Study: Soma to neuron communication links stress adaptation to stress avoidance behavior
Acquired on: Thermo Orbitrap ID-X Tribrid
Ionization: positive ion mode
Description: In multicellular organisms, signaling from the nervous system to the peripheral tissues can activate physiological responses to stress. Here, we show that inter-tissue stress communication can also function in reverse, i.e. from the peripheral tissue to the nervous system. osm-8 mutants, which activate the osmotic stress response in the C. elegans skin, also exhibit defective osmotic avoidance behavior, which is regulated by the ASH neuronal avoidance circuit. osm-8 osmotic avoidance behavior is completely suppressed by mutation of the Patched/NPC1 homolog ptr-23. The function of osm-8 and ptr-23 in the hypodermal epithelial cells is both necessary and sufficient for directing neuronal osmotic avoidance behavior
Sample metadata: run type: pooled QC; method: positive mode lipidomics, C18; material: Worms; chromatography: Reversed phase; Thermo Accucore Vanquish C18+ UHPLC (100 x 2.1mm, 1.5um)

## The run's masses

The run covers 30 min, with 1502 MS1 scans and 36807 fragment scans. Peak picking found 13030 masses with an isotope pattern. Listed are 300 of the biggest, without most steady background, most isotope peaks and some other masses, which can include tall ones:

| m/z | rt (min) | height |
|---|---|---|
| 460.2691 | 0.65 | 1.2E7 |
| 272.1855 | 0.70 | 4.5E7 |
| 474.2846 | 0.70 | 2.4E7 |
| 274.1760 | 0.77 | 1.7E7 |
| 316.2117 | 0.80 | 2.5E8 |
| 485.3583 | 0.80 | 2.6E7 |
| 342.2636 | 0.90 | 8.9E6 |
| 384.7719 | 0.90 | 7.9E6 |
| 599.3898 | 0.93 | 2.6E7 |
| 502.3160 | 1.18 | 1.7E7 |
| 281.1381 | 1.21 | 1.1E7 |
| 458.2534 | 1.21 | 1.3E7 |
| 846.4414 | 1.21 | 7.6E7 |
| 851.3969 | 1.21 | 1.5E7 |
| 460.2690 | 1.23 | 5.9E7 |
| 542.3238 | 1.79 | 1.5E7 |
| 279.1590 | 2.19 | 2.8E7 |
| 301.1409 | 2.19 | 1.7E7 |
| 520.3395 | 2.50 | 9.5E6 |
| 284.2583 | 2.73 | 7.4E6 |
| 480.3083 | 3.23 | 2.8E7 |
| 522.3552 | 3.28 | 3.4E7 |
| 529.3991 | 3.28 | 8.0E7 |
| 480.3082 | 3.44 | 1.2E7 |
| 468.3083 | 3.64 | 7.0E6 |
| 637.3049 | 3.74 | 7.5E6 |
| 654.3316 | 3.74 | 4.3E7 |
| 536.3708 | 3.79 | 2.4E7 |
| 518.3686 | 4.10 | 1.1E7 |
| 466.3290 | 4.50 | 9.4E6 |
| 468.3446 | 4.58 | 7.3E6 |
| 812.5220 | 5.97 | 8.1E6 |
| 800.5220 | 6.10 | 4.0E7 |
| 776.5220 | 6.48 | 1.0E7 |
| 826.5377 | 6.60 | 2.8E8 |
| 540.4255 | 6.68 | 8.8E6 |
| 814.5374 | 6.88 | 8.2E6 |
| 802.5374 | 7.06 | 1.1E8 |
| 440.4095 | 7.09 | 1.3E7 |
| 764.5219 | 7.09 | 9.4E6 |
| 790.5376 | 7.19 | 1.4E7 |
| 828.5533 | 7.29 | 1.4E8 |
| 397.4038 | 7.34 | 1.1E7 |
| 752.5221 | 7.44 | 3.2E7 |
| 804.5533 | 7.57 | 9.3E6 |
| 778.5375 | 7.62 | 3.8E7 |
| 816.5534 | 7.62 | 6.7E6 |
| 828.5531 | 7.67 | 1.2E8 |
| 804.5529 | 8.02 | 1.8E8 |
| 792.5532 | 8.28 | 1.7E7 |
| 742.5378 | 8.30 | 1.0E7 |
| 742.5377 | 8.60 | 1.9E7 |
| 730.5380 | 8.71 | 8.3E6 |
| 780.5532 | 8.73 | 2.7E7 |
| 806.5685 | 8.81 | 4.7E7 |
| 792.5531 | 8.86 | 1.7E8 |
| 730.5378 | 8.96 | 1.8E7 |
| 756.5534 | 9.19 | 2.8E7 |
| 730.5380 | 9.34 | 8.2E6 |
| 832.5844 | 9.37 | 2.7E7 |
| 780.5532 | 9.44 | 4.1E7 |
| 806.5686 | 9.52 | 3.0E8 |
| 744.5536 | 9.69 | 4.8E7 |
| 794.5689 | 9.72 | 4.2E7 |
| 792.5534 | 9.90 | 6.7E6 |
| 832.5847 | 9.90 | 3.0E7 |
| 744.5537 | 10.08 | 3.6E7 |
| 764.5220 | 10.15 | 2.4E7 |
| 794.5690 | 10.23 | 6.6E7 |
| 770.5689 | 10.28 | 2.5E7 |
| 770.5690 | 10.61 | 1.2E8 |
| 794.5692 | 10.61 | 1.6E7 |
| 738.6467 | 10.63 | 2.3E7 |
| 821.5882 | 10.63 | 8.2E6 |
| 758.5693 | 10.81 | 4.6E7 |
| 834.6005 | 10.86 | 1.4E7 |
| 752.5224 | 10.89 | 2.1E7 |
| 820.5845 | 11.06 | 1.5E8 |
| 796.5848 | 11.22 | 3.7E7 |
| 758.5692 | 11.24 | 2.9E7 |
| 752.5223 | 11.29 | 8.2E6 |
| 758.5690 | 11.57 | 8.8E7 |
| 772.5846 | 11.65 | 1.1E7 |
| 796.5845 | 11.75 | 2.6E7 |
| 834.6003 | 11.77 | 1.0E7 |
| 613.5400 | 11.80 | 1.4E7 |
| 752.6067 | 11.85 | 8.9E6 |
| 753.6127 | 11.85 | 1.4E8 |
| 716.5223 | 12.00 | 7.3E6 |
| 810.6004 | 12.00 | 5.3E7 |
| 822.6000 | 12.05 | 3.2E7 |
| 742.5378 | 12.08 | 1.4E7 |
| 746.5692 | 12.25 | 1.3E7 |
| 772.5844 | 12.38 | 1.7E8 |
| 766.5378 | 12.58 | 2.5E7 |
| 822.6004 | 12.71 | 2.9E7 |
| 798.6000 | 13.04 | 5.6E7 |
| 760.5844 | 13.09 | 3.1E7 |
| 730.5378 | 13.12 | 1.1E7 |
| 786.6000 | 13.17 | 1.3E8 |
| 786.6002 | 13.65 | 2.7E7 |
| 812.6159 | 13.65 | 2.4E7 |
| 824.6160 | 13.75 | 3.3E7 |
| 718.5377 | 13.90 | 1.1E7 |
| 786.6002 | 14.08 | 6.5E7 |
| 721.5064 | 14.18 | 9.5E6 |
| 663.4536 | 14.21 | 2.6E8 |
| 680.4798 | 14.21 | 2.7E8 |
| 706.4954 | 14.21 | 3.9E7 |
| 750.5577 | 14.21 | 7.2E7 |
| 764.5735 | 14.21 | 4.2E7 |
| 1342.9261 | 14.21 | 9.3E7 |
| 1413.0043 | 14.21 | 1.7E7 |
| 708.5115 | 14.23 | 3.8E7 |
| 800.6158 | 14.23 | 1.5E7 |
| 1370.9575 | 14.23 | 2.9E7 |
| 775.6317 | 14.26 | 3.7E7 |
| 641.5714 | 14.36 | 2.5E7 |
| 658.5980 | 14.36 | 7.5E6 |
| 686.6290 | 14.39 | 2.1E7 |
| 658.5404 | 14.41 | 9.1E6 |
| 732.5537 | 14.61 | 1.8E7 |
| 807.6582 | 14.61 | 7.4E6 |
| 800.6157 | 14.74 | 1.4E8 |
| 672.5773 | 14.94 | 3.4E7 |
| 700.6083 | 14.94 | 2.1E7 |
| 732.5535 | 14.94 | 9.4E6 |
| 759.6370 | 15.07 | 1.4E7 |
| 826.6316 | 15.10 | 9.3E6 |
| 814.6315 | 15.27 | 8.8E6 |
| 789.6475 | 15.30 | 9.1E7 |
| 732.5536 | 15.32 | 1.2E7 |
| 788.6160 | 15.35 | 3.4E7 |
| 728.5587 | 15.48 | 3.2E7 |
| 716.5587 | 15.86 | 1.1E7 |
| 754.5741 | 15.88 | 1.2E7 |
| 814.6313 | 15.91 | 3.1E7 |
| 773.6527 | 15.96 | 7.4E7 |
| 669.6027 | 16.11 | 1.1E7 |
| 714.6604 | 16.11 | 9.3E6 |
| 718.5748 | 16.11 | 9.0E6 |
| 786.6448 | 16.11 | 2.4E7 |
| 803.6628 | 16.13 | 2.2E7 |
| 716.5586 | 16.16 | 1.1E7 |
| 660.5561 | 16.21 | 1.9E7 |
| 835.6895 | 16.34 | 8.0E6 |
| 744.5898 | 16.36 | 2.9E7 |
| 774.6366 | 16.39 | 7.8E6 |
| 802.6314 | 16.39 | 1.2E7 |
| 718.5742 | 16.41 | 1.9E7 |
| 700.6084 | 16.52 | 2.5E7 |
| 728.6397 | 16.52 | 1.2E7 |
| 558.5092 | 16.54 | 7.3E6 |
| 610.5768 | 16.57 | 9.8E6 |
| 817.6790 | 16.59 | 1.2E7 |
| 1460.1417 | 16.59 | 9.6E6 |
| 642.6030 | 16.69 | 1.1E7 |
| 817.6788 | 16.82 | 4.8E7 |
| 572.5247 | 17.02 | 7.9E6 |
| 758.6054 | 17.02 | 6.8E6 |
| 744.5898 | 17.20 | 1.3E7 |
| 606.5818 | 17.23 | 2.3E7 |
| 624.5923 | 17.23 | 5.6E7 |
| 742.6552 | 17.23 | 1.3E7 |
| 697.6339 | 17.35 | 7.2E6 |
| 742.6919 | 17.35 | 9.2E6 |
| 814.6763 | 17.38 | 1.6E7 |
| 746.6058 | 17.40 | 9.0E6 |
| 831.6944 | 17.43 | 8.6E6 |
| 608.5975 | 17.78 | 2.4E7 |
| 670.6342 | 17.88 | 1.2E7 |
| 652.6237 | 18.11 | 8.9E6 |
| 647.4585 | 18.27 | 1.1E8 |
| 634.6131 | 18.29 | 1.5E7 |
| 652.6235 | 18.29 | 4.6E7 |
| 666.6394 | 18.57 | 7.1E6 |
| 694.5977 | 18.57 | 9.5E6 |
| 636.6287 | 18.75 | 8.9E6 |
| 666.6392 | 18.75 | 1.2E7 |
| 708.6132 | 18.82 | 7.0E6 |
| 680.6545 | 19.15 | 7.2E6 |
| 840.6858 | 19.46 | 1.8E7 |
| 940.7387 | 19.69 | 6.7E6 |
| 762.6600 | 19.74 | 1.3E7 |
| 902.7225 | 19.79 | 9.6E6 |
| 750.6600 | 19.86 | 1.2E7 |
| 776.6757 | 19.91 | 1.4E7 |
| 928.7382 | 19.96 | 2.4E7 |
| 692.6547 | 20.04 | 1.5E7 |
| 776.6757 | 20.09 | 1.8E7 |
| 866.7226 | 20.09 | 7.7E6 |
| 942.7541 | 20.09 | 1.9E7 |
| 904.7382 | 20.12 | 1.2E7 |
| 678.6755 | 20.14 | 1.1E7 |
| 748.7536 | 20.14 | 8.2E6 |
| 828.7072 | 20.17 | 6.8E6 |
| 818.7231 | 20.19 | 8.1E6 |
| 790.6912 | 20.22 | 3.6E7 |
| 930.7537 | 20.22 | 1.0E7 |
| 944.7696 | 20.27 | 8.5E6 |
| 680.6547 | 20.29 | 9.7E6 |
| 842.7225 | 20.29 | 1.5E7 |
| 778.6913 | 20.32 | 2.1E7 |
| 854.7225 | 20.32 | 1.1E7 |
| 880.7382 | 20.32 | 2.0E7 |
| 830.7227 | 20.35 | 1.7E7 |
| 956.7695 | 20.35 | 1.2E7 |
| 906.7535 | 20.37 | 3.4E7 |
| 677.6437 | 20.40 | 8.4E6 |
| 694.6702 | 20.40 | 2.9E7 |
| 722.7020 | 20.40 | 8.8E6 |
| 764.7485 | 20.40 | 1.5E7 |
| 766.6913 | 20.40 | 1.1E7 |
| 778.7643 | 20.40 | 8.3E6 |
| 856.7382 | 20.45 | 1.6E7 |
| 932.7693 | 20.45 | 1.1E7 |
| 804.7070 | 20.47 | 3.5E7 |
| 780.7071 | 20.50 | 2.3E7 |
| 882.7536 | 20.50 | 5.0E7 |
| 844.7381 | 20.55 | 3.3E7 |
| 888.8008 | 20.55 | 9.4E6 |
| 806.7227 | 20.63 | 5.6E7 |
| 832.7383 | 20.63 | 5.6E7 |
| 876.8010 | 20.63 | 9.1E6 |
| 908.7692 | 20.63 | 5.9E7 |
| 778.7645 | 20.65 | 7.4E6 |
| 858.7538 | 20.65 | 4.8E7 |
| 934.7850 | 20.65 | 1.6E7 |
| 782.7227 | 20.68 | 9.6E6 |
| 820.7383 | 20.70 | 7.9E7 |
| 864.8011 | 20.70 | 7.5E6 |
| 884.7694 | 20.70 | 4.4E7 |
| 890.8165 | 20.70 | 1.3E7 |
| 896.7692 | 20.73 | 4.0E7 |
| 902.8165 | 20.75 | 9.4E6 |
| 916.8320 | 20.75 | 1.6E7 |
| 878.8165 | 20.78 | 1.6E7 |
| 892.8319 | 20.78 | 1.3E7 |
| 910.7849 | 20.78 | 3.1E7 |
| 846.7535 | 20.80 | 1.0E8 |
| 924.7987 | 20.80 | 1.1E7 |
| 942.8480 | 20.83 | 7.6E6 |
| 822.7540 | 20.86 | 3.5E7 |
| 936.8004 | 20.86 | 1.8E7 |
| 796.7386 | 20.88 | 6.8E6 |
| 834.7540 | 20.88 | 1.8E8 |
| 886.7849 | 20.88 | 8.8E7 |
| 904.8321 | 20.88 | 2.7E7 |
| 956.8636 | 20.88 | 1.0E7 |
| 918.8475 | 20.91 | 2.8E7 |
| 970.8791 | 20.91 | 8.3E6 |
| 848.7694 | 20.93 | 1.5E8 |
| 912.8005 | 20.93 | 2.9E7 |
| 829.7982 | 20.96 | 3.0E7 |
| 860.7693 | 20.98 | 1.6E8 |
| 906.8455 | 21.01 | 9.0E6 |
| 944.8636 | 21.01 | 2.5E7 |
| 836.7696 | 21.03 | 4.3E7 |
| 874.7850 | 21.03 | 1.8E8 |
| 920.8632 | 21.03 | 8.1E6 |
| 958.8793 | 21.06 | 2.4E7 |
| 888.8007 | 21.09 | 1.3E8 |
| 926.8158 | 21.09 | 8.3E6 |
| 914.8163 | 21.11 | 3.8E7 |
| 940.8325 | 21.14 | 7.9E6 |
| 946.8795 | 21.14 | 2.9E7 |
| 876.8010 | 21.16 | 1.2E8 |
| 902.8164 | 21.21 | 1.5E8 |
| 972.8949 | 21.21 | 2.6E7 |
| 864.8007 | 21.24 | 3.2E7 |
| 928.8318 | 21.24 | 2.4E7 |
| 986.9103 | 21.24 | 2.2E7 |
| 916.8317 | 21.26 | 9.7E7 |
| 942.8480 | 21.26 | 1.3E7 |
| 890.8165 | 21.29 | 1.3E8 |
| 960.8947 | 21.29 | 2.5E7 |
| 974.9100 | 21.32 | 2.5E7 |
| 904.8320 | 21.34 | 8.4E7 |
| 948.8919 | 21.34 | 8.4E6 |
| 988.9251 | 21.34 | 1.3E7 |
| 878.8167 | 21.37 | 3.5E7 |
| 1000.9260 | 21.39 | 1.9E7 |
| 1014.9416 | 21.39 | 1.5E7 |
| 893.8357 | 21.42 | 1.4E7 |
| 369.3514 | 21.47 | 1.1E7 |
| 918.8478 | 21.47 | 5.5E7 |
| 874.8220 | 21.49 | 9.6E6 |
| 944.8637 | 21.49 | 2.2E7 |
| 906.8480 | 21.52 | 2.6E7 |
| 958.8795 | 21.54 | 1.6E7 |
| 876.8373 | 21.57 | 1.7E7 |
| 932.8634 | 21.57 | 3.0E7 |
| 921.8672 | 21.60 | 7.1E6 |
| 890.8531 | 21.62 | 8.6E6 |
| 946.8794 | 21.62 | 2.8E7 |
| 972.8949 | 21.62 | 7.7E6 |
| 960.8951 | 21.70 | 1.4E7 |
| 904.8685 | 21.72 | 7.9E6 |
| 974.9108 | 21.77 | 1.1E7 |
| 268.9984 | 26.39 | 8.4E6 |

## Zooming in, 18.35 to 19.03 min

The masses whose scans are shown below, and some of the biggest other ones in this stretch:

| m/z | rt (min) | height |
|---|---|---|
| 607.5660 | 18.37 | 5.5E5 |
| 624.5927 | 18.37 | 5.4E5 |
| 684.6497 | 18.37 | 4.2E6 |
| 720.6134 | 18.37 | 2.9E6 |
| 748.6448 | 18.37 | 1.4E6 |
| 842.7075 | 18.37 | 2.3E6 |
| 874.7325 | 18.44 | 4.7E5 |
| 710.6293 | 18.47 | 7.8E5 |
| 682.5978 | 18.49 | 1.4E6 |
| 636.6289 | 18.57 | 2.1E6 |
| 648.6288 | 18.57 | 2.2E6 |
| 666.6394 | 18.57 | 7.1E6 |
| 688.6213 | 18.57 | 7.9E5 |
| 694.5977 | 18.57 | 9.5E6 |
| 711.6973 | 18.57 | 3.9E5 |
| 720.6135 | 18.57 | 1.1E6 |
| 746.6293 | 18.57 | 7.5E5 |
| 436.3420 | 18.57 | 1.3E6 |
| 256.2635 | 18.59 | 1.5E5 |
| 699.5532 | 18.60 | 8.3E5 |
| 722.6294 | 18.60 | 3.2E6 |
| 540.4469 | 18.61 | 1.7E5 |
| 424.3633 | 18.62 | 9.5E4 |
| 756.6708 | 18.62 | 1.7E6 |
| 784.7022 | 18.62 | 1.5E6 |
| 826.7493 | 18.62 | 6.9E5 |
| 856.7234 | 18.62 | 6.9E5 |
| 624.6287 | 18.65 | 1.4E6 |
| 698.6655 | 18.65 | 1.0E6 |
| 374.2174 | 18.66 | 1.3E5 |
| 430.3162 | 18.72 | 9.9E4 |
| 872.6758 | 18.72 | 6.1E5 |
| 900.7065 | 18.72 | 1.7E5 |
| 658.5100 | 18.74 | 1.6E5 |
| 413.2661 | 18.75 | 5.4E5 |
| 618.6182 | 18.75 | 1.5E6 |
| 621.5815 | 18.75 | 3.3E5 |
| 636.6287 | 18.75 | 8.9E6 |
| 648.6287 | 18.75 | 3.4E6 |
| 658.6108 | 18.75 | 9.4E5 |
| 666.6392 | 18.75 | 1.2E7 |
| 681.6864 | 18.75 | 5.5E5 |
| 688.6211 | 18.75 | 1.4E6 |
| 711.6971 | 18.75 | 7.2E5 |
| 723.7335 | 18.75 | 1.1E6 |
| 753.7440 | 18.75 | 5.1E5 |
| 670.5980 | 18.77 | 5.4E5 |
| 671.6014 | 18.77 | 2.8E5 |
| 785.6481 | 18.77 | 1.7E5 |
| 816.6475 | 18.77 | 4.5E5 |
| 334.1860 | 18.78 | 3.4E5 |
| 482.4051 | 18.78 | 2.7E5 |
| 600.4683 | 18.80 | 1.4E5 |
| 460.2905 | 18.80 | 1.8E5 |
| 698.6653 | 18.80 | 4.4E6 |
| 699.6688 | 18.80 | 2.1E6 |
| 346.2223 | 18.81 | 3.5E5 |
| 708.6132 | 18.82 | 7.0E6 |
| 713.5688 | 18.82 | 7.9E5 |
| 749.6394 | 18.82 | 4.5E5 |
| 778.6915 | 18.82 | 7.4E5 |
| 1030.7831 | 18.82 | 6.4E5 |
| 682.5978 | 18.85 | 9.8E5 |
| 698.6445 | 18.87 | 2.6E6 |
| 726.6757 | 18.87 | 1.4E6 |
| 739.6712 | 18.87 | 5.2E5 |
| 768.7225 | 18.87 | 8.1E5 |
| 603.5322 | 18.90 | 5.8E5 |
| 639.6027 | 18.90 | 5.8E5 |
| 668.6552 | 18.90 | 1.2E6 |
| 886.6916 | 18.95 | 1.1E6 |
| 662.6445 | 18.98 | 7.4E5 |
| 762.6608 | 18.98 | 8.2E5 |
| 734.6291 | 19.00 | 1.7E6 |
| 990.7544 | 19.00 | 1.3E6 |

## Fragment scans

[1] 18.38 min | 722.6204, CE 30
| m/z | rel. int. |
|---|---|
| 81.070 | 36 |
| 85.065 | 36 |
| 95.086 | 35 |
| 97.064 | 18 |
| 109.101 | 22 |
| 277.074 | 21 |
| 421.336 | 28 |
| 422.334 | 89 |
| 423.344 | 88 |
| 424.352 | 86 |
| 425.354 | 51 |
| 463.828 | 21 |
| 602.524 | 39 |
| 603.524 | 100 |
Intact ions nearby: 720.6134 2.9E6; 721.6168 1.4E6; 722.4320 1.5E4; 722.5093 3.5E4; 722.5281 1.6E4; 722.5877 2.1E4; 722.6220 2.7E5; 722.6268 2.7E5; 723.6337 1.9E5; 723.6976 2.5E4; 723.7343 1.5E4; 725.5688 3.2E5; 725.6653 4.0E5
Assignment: Fragments with one fitting formula: 109.101 C8H13+, 97.064 C6H9O+, 95.086 C7H11+, 85.065 C5H9O+, 81.070 C6H9+. The spectrum may be mixed.

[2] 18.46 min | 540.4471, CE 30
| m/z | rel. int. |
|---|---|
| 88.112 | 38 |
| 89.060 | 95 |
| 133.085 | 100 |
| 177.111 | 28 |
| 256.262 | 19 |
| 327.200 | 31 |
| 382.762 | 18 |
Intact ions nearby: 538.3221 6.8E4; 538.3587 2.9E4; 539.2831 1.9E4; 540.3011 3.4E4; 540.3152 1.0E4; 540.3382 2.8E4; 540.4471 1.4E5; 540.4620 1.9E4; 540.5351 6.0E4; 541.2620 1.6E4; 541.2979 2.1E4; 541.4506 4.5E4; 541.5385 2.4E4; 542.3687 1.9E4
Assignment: Ion formula C28H62NO8+; adduct and structure open. Likely class: Organooxygen compounds.

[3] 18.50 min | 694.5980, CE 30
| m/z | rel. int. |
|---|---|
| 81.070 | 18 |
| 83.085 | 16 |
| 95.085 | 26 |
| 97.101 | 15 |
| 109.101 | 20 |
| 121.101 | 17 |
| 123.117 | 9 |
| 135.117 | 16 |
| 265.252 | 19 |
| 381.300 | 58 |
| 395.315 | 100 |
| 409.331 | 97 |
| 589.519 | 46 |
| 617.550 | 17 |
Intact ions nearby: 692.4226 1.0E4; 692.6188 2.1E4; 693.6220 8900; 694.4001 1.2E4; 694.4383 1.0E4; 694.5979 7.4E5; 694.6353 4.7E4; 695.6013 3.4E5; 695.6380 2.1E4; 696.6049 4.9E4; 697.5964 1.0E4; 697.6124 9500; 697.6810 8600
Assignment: Ion formula C42H80NO6+; adduct and structure open. Likely class: Glycerolipids.

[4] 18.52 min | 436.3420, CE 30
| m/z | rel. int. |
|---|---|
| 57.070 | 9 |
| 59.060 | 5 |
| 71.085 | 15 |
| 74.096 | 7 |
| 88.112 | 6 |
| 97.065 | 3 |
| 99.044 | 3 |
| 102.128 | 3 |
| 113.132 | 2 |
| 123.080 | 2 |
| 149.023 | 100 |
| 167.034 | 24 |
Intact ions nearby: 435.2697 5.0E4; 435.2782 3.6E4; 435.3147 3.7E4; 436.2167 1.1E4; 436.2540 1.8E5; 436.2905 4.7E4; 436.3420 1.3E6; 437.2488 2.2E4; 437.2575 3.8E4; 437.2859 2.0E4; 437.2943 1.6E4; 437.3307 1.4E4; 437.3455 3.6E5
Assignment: Likely formula C26H42O4 ([M+NH4]+, ion C26H46NO4+). Likely class: Benzene and substituted derivatives.

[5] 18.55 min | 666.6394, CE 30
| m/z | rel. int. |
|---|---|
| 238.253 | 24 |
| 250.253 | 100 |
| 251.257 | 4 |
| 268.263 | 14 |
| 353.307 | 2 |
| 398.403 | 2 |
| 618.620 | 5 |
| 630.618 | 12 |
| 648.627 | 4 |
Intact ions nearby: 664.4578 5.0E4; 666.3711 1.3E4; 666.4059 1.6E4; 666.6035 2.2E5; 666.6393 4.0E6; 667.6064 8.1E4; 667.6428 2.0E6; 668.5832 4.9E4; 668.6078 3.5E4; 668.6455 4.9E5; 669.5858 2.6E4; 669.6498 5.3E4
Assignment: Ion formula C42H84NO4+; adduct and structure open. Likely class: Sphingolipids.

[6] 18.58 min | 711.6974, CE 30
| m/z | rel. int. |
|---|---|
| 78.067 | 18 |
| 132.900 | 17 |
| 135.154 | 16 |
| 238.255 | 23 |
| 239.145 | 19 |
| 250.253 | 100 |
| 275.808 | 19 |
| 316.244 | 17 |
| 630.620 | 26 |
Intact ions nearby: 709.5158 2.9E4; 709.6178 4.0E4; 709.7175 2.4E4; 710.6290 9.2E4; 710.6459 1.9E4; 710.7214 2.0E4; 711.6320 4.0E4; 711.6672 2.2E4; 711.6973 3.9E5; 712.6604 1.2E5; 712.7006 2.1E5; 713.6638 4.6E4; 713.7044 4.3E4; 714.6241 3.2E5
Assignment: Best ion formula, uncertain: C44H91N2O4+. A better scan would help confirm this.

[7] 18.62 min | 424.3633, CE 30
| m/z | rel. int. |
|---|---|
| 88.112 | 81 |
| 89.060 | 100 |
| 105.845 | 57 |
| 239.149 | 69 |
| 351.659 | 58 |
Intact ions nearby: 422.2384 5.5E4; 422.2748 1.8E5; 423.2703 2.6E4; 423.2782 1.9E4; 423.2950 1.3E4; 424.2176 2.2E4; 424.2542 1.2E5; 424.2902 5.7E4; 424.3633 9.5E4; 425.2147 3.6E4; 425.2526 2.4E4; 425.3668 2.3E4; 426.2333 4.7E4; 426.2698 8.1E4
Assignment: Best ion formula, uncertain: C22H50NO6+. The spectrum may be mixed.

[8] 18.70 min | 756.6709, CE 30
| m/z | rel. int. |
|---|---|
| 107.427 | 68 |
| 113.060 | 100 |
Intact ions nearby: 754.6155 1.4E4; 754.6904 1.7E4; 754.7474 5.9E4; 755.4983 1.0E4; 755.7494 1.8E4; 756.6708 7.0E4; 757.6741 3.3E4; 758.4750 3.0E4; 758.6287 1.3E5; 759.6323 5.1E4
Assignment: Best ion formula, uncertain: C45H90NO7+. A better scan would help confirm this.

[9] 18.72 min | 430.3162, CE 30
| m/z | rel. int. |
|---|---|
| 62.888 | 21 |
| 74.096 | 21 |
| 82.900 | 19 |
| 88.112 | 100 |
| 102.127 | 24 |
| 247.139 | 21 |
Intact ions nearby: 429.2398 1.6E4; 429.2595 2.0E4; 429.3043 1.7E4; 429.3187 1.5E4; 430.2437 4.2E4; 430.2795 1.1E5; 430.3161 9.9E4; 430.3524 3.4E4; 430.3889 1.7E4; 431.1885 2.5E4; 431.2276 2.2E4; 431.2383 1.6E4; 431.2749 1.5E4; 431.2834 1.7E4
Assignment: Formula candidates: C23H44NO6+ 0.21. Fragments with one fitting formula: 102.127 C6H16N+, 88.112 C5H14N+, 74.096 C4H12N+. The spectrum may be mixed.

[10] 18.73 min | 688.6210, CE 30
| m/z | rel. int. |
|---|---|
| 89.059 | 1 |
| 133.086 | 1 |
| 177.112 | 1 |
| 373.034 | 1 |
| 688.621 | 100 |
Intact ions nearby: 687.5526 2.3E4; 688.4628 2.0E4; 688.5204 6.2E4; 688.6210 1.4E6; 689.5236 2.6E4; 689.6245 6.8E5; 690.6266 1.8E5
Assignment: A weak lead: Cer 42:1;O3, C42H83NO4, [M+Na]+.

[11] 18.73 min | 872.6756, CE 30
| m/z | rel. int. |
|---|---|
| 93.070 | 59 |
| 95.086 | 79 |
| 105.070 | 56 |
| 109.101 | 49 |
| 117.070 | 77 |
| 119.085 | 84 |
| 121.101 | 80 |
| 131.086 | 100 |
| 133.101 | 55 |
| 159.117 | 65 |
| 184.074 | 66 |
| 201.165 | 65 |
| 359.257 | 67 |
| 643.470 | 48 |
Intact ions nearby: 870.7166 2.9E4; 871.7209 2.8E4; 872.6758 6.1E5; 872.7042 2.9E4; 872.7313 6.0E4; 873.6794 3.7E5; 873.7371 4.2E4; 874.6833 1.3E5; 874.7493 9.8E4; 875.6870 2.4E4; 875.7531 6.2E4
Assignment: Fragments with one fitting formula: 159.117 C12H15+, 131.086 C10H11+, 121.101 C9H13+, 117.070 C9H9+, 95.086 C7H11+.

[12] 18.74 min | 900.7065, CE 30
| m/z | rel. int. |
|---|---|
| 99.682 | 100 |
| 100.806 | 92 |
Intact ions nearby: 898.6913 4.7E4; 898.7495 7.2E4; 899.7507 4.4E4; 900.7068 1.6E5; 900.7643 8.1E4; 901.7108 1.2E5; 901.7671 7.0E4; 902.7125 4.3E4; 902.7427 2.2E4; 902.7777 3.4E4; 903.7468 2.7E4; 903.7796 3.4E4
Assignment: Best ion formula, uncertain: C58H94NO6+. A better scan would help confirm this. Some main peaks are unassigned, so the spectrum may be mixed.

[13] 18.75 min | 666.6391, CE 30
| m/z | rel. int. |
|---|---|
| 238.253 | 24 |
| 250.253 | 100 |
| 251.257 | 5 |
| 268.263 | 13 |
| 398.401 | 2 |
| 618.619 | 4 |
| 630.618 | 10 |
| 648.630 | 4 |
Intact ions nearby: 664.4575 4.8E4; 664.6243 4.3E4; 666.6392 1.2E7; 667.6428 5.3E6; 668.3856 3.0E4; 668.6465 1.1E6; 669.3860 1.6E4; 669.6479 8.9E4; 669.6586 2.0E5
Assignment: Elutes with scan 10, and the two masses fit one molecule, C42H83NO4, as [M+Na]+ there and [M+H]+ here. Probably Cer 42:1;O3, C42H83NO4, as [M+H]+.

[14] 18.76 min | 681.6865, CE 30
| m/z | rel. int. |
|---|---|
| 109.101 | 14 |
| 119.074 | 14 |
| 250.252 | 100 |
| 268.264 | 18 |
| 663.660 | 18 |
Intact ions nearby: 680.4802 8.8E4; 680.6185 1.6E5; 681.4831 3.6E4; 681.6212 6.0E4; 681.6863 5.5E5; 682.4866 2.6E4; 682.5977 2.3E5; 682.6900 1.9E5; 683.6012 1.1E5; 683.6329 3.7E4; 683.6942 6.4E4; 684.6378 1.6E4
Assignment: Probably Cer 43:1;O2, C43H85NO3, as [M+NH4]+.

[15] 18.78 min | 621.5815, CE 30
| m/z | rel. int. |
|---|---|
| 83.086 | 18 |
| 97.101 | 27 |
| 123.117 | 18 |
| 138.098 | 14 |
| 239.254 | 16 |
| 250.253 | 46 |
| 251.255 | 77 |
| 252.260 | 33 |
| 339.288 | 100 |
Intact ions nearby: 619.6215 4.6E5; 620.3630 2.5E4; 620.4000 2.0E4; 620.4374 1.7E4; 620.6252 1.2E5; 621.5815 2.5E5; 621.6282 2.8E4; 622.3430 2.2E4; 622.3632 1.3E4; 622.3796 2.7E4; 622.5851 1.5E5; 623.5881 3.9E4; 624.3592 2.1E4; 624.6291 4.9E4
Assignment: Best ion formula, uncertain: C40H77O4+. Some main peaks are unassigned, so the spectrum may be mixed.

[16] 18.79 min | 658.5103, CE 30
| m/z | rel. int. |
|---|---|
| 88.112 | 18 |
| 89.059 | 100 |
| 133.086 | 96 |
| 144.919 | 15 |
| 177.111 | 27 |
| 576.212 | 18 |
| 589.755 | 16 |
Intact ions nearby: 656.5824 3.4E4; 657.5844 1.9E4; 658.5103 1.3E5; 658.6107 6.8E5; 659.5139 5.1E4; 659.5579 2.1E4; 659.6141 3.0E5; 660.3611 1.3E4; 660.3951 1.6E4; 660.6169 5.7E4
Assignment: Best ion formula, uncertain: C33H72NO11+. Likely class: Organooxygen compounds. The spectrum may be mixed.
Ranked candidates for C33H68O11 [M+NH4]+: 0.16 C13-Alcohol-10-ethoxylate, CCCCCCCCCCCCCOCCOCCOCCOCCOCCOCCOCCOCCOCCOCCO | 0.84 not listed

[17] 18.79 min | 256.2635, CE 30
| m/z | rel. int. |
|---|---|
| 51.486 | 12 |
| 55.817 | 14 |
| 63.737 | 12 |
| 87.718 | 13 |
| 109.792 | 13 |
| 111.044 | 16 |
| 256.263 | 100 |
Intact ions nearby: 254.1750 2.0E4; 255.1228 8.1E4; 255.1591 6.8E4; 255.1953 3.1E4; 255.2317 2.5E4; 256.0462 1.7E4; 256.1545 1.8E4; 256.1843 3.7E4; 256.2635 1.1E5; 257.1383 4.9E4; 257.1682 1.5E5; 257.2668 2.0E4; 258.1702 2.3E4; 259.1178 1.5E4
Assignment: Best ion formula, uncertain: C16H34NO+. Possibly formed in the source.

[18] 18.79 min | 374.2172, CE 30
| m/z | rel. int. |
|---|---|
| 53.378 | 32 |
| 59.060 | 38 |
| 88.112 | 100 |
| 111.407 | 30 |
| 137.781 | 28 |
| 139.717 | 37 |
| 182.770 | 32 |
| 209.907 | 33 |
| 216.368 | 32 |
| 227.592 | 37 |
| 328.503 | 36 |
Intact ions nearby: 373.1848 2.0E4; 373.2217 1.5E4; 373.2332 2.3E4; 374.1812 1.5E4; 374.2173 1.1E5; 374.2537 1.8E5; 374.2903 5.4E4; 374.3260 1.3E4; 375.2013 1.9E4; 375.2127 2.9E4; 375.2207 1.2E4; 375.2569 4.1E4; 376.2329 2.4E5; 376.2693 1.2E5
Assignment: Best ion formula, uncertain: C18H32NO7+. A better scan would help confirm this. Some main peaks are unassigned, so the spectrum may be mixed. The spectrum may be mixed.

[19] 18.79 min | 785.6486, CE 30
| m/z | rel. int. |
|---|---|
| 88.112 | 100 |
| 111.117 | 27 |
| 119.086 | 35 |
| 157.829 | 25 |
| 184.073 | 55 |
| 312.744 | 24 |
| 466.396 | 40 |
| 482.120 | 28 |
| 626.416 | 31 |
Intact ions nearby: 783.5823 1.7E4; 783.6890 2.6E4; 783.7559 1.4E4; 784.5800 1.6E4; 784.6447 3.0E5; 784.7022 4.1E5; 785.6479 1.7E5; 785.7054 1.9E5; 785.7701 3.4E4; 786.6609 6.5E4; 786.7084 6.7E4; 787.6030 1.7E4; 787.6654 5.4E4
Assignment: Fragments with one fitting formula: 119.086 C9H11+, 111.117 C8H15+, 88.112 C5H14N+. The spectrum may be mixed.

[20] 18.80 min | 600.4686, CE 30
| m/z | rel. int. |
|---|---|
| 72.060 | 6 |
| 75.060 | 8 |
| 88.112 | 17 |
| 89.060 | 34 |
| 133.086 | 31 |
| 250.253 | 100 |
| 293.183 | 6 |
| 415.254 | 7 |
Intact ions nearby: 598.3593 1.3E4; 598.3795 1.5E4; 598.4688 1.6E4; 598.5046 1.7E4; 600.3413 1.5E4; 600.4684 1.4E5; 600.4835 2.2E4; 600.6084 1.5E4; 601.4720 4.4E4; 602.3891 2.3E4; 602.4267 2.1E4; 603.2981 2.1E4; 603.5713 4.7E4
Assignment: Best ion formula, uncertain: C30H66NO10+.

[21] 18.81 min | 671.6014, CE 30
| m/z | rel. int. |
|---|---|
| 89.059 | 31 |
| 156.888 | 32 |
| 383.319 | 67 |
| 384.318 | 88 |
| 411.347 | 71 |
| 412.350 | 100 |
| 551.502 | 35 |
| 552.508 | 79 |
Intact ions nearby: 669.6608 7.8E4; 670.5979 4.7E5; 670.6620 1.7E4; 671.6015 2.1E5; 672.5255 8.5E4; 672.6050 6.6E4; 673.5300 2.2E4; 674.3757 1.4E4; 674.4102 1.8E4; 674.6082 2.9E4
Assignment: Ion formula C40H80NO6+; adduct and structure open. What was isolated is the M+1 isotope of that ion.

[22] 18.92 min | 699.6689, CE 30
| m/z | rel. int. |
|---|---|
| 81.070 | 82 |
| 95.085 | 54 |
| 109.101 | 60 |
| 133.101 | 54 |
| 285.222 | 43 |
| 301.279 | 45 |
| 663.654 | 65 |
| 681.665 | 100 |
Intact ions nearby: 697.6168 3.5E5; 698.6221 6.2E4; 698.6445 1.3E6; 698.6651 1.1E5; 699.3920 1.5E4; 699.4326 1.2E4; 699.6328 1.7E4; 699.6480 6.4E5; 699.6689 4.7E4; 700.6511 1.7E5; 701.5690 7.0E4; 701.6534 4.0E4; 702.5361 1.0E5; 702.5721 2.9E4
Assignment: Best ion formula, uncertain: C43H88NO5+. What was isolated is the M+1 isotope of that ion. The spectrum may be mixed.

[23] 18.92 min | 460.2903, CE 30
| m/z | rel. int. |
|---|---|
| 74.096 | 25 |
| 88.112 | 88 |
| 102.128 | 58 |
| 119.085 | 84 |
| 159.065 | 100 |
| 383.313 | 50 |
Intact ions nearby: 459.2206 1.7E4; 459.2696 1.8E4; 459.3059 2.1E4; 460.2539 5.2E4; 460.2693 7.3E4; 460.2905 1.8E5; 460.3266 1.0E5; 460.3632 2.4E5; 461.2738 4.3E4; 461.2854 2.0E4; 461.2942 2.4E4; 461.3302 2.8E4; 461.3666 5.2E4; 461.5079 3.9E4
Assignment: Fragments with one fitting formula: 119.085 C9H11+, 102.128 C6H16N+, 88.112 C5H14N+, 74.096 C4H12N+. The spectrum may be mixed.

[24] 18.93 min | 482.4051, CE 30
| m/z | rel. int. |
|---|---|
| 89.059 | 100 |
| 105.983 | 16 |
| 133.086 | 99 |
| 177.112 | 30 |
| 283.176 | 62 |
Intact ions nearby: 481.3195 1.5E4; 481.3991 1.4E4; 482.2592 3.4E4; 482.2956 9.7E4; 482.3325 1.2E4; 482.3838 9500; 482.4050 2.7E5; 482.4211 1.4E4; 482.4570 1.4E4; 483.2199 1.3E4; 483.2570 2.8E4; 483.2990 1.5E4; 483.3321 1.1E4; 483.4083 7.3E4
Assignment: Tentatively CCCCCCCCCCCCCOCCOCCOCCOCCOCCOCCO or a related isomer (C25H52O7, [M+NH4]+). Likely class: Organooxygen compounds.
Ranked candidates for C25H52O7 [M+NH4]+: 0.45 CCCCCCCCCCCCCOCCOCCOCCOCCOCCOCCO | 0.55 not listed

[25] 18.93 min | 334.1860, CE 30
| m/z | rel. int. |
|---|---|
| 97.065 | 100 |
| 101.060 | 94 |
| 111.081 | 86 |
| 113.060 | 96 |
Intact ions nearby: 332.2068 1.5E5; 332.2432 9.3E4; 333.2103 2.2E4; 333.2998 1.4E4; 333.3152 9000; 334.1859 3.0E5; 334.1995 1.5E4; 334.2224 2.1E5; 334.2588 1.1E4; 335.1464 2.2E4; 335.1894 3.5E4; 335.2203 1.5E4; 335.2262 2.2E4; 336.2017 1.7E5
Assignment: Best ion formula, uncertain: C15H28NO7+.

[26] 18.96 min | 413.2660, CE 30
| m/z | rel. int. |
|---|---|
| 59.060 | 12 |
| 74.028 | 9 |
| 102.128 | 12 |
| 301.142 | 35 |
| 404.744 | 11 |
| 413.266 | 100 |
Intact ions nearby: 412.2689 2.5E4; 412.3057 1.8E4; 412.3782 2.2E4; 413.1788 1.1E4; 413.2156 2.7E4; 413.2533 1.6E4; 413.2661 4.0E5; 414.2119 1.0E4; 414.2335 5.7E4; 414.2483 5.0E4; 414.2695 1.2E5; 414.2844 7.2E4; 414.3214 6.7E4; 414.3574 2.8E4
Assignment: Ion formula C24H38NaO4+; adduct and structure open. A better scan would help confirm this.

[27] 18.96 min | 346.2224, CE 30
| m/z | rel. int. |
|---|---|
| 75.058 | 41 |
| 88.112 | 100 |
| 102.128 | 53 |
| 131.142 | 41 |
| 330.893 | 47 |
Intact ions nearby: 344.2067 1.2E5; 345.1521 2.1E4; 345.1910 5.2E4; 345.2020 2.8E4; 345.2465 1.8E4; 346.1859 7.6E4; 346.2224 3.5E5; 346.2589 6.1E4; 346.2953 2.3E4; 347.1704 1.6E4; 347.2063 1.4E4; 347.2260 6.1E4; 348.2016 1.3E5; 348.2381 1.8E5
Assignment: Best ion formula, uncertain: C17H32NO6+. A better scan would help confirm this.

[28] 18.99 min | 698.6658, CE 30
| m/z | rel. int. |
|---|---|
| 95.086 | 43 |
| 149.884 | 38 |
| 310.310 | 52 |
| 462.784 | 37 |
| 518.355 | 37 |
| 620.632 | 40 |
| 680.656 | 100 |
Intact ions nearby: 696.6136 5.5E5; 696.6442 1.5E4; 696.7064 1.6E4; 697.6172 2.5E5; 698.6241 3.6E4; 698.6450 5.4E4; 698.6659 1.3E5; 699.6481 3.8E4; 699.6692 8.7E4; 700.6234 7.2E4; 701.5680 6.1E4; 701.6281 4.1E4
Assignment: Best ion formula, uncertain: C43H88NO5+.

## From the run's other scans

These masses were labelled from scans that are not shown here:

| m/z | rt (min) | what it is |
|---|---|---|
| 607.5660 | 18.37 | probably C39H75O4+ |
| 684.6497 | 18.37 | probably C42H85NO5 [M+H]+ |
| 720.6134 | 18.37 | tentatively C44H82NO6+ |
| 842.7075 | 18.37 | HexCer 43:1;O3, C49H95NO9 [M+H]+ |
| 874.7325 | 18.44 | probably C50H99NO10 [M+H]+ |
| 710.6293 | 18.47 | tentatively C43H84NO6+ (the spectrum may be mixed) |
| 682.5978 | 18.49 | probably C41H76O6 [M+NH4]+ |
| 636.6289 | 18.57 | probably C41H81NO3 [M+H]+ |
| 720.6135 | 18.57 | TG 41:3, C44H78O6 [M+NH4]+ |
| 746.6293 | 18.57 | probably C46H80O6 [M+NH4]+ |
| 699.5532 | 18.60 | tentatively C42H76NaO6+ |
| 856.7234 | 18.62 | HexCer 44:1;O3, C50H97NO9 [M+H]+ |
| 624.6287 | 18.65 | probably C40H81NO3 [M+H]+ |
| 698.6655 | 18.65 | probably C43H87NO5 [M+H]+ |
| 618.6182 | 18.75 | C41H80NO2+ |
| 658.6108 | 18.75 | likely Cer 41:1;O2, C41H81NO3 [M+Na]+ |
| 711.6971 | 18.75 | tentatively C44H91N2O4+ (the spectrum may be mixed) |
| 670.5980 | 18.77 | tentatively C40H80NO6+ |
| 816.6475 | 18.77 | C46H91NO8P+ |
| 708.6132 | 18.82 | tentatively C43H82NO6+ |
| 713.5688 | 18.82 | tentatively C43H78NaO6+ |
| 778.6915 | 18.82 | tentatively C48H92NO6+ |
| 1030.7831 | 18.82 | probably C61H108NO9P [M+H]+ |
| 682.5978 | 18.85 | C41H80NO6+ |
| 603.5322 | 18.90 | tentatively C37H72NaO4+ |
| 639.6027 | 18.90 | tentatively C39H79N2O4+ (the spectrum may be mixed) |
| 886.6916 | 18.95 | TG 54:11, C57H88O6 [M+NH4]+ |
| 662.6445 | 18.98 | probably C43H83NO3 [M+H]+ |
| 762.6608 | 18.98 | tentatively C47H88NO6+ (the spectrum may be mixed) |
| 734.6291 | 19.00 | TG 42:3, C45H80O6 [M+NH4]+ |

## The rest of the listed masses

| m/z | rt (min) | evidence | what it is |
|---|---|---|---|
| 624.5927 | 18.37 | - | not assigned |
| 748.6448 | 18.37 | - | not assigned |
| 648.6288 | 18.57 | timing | probably [M+H-H2O]+ of the molecule that gives 666.6394 (C42H83NO4) |
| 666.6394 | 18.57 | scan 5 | C42H84NO4+, which with 688.6213 and 648.6288 fits [M+H]+ of C42H83NO4 |
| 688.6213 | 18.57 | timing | probably [M+Na]+ of the molecule that gives 666.6394 (C42H83NO4) |
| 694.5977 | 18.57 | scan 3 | C42H80NO6+ |
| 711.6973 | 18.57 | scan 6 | tentatively C44H91N2O4+ |
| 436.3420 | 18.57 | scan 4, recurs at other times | probably C26H42O4 [M+NH4]+ (perhaps background, or a peak's tail) |
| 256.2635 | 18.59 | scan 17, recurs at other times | tentatively C16H34NO+ (perhaps background, or a peak's tail) |
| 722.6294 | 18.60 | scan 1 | not assigned |
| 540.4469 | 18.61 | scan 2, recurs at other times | C28H62NO8+ (perhaps background, or a peak's tail) |
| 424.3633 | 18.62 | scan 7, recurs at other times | tentatively C22H50NO6+ (the spectrum may be mixed) (perhaps background, or a peak's tail) |
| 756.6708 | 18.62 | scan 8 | tentatively C45H90NO7+ |
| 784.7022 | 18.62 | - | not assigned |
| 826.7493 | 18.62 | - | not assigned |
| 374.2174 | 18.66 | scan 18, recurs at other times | tentatively C18H32NO7+ (the spectrum may be mixed) (perhaps background, or a peak's tail) |
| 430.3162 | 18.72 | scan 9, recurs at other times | not assigned (perhaps background, or a peak's tail) |
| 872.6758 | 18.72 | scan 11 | not assigned |
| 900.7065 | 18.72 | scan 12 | tentatively C58H94NO6+ (the spectrum may be mixed) |
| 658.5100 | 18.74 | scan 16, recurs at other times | tentatively C33H72NO11+ (the spectrum may be mixed) (perhaps background, or a peak's tail) |
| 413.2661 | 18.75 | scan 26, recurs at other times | probably C24H38NaO4+ (perhaps background, or a peak's tail) |
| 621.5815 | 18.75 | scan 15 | tentatively C40H77O4+ (the spectrum may be mixed) |
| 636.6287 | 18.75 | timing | probably [M+H]+ of the molecule that gives 658.6108 (likely Cer 41:1;O2) |
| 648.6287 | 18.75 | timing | probably [M+H-H2O]+ of the molecule that gives 666.6392 (likely Cer 42:1;O3) |
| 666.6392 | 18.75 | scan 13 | likely Cer 42:1;O3, C42H83NO4 [M+H]+ |
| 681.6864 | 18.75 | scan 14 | likely Cer 43:1;O2, C43H85NO3 [M+NH4]+ |
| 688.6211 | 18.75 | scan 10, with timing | probably [M+Na]+ of the molecule that gives 666.6392 (likely Cer 42:1;O3) |
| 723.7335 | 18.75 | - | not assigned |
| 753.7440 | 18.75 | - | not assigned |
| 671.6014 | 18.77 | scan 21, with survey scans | probably an isotope peak of 670.5980 |
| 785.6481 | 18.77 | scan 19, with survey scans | probably an isotope peak of 784.6450 |
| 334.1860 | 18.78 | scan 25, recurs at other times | tentatively C15H28NO7+ (perhaps background, or a peak's tail) |
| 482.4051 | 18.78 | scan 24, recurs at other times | tentatively CCCCCCCCCCCCCOCCOCCOCCOCCOCCOCCO or an isomer, C25H52O7 [M+NH4]+, usually a lab contaminant (perhaps background, or a peak's tail) |
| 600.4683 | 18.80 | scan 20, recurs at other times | tentatively C30H66NO10+ (perhaps background, or a peak's tail) |
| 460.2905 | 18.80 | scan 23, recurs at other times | not assigned (perhaps background, or a peak's tail) |
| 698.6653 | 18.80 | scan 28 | tentatively C43H88NO5+ |
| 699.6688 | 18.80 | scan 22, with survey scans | probably an isotope peak of 698.6653 |
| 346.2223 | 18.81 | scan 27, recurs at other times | tentatively C17H32NO6+ (perhaps background, or a peak's tail) |
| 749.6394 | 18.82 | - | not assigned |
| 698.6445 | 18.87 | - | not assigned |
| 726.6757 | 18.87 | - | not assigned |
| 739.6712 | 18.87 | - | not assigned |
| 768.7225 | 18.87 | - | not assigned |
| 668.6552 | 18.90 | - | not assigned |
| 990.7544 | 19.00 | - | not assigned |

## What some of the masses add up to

- At 18.57 min, 3 masses probably come from one molecule, C42H83NO4: 666.6394 [M+H]+, 688.6213 [M+Na]+ and 648.6288 [M+H-H2O]+.
- At 18.75 min, 3 masses probably come from one molecule, likely Cer 42:1;O3 (C42H83NO4): 666.6392 [M+H]+, 688.6211 [M+Na]+ and 648.6287 [M+H-H2O]+.
- At 18.75 min, 2 masses probably come from one molecule, likely Cer 41:1;O2 (C41H81NO3): 658.6108 [M+Na]+ and 636.6287 [M+H]+.